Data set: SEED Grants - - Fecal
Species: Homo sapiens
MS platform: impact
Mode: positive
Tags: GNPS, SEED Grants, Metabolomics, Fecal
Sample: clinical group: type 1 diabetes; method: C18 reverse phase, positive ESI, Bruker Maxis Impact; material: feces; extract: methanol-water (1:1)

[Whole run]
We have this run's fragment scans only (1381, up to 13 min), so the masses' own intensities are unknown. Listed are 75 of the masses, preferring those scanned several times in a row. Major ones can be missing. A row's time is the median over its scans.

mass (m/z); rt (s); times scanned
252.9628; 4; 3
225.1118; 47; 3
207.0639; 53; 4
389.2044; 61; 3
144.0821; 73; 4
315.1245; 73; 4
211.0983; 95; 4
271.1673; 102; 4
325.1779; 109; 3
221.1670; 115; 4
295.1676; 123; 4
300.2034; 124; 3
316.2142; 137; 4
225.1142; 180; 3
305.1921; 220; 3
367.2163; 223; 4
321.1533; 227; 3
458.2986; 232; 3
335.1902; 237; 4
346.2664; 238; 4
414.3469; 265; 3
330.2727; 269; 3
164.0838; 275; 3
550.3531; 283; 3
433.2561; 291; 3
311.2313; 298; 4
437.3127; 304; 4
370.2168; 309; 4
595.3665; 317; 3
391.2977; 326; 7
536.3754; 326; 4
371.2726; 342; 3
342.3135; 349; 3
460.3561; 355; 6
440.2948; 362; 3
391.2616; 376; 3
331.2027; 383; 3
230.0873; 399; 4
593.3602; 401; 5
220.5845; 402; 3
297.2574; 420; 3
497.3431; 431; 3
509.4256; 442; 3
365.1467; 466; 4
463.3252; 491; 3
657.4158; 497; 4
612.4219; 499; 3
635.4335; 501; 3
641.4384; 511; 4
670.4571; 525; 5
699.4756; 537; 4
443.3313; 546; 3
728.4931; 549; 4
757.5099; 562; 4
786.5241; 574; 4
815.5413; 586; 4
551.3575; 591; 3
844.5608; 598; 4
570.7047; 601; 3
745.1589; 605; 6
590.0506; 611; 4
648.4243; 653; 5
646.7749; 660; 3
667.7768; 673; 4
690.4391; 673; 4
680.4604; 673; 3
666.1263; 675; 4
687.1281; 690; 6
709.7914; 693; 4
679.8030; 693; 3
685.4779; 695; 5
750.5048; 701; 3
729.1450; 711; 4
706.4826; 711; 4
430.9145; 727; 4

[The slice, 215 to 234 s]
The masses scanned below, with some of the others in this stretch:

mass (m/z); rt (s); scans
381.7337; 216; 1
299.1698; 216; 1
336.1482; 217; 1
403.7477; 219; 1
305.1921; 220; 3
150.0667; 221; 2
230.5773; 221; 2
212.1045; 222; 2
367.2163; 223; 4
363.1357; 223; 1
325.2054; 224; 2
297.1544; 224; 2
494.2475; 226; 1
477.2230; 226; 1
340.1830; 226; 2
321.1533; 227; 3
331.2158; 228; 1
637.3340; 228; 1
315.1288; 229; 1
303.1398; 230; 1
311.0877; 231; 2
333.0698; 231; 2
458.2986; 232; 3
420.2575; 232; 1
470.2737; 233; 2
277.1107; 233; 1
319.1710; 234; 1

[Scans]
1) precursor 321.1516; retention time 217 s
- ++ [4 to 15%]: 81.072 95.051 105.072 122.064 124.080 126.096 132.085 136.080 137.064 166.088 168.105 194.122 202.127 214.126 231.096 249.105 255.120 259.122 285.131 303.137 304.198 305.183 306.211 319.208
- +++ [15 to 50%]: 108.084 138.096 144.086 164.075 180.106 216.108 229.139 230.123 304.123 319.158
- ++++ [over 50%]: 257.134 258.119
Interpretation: By mass alone: 81.072 C6H9+.

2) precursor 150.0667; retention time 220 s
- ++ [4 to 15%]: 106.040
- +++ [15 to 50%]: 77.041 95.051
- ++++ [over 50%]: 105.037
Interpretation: Ion C7H8N3O+, likely [M+H]+ of C7H7N3O; structure open. Much of the strong signal is not assigned to this ion.

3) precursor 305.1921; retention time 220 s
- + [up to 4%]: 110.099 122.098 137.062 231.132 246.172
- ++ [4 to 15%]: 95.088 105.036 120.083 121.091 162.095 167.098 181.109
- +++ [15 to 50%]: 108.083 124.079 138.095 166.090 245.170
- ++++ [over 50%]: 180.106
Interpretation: By mass alone: 95.088 C7H11+.

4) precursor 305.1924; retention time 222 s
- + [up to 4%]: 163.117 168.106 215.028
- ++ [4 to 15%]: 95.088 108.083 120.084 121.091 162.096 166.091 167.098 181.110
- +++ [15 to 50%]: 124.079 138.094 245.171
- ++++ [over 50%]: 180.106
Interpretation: Mass differences fit C2H4O2 to 245.171. By mass alone: 138.094 C8H12NO+, 124.079 C7H10NO+, 95.088 C7H11+.

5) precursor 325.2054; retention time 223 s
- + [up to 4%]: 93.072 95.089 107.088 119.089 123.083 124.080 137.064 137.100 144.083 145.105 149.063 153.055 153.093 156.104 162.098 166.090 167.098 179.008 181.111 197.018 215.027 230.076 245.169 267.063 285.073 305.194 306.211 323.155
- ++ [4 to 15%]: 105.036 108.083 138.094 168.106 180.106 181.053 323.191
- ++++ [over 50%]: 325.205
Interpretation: By mass alone: 123.083 C8H11O+, 108.083 C7H10N+, 107.088 C8H11+, 93.072 C7H9+.

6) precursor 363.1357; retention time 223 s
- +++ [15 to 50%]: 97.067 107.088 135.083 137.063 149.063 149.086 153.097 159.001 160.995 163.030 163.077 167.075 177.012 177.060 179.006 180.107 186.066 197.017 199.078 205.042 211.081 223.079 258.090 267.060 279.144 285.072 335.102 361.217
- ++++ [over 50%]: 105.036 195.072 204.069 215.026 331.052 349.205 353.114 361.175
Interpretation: By mass alone: 107.088 C8H11+.

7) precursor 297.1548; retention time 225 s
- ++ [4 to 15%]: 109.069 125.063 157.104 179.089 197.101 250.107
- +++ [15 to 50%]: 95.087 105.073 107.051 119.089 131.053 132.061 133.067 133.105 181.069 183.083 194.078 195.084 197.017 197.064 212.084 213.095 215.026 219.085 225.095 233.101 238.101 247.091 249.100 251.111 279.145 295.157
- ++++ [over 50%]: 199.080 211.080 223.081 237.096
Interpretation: Mass differences fit H2O to 279.145.

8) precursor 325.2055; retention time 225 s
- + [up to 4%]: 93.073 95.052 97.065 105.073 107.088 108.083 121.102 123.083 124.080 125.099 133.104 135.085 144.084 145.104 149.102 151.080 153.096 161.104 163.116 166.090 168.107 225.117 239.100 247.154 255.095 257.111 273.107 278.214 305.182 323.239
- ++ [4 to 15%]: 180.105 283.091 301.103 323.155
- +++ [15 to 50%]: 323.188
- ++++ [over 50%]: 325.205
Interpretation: By mass alone: 108.083 C7H10N+, 107.088 C8H11+, 95.052 C6H7O+.

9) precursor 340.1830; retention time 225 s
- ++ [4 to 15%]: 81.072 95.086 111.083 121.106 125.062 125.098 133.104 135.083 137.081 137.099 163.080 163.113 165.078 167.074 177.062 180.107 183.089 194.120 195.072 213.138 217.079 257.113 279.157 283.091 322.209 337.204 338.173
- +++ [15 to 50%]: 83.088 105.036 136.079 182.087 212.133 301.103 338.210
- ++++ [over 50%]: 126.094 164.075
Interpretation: By mass alone: 83.088 C6H11+, 81.072 C6H9+.

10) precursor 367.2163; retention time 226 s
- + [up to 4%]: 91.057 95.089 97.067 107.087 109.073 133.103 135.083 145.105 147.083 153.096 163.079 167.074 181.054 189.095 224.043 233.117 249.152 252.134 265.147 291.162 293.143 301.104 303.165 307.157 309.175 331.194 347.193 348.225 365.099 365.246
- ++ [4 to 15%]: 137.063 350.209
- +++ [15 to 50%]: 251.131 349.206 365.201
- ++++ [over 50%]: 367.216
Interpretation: Ranked ion formulas (unconfirmed): C20H31O6+ 0.52; C17H35O6S+ 0.14. If right, neutral C20H30O6, [M+H]+. If C20H31O6+: assigned ions: 349.206 C20H29O5+, 331.194 C20H27O4+, 309.175 C17H25O5+, 307.157 C17H23O5+, 303.165 C18H23O4+, 293.143 C16H21O5+, 291.162 C17H23O4+, 265.147 C15H21O4+, 251.131 C14H19O4+, 249.152 C15H21O3+, 233.117 C14H17O3+, 133.103 C10H13+, 107.087 C8H11+, 97.067 C6H9O+, 91.057 C7H7+. Mass differences fit H2O to 349.206.

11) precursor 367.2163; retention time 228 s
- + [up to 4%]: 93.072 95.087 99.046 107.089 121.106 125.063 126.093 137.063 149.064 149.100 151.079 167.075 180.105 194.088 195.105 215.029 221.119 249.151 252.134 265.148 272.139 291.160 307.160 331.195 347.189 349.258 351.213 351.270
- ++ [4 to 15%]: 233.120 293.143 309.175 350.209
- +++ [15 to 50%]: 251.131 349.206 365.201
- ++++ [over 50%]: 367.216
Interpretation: Ion formula probably C20H31O6+.
Peaks: 93.072 = C7H9+ | 99.046 = C5H7O2+ | 137.063 = C8H9O2+ | 233.120 = C14H17O3+ | 249.151 = C15H21O3+ | 251.131 = C14H19O4+ | 265.148 = C15H21O4+ | 291.160 = C17H23O4+ | 293.143 = C16H21O5+ | 307.160 = C17H23O5+ | 309.175 = C17H25O5+ | 331.195 = C20H27O4+ | 349.206 = C20H29O5+ | 367.216 = precursor

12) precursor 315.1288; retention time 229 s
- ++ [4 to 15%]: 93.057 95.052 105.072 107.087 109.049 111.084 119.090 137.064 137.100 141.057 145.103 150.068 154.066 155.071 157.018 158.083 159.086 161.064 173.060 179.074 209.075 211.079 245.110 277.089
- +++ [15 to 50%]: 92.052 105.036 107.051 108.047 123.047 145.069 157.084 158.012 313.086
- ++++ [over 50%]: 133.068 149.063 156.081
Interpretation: By mass alone: 107.087 C8H11+, 95.052 C6H7O+.

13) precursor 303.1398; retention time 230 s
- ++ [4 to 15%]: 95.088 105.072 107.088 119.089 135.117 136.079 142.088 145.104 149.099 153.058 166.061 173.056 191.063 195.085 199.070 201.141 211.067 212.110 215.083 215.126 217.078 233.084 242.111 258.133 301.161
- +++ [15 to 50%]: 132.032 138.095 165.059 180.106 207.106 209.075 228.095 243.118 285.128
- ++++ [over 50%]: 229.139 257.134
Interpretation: Ion formula probably C13H23N2O4S+. A better scan would help confirm this.
Peaks: 105.072 = C8H9+ | 107.088 = C8H11+ | 119.089 = C6H15S+ | 135.117 = C10H15+ | 136.079 = C5H14NOS+ | 142.088 = C7H12NO2+ | 165.059 = C6H13O3S+ | 173.056 = C6H9N2O4+ | 180.106 = C7H18NO2S+ | 195.085 = C11H15OS+ | 207.106 = C9H19O3S+ | 209.075 = C10H13N2OS+ | 229.139 = C11H21N2OS+ | 233.084 = C10H17O4S+ | 243.118 = C11H19N2O2S+ | 257.134 = C12H21N2O2S+ | 285.128 = C13H21N2O3S+

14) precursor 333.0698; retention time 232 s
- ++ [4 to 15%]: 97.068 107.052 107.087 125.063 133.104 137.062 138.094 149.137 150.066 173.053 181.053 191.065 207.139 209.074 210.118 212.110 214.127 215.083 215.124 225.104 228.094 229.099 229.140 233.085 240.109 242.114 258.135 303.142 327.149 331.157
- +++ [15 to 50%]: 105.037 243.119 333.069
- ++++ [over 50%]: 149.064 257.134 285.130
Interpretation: By mass alone: 138.094 C8H12NO+, 107.087 C8H11+.

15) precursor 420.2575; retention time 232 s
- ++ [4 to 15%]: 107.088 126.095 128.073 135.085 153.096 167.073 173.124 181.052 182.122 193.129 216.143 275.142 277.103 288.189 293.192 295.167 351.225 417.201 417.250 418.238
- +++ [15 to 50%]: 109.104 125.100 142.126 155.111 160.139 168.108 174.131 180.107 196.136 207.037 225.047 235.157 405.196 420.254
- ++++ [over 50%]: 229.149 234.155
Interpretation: By mass alone: 142.126 C8H16NO+, 107.088 C8H11+.

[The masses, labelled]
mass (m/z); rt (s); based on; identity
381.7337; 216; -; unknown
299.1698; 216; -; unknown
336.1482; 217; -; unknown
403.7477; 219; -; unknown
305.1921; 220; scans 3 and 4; unknown
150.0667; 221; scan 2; probably C7H7N3O [M+H]+ (the spectrum may be mixed)
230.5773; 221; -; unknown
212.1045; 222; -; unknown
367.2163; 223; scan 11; tentatively C20H31O6+
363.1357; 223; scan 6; unknown
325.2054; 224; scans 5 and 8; unknown
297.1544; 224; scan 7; unknown
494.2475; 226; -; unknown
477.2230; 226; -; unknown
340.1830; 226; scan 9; unknown
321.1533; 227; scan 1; unknown
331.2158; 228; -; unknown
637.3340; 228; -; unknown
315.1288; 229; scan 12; unknown
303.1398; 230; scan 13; tentatively C13H23N2O4S+
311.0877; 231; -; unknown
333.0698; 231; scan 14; unknown
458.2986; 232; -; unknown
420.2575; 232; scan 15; unknown
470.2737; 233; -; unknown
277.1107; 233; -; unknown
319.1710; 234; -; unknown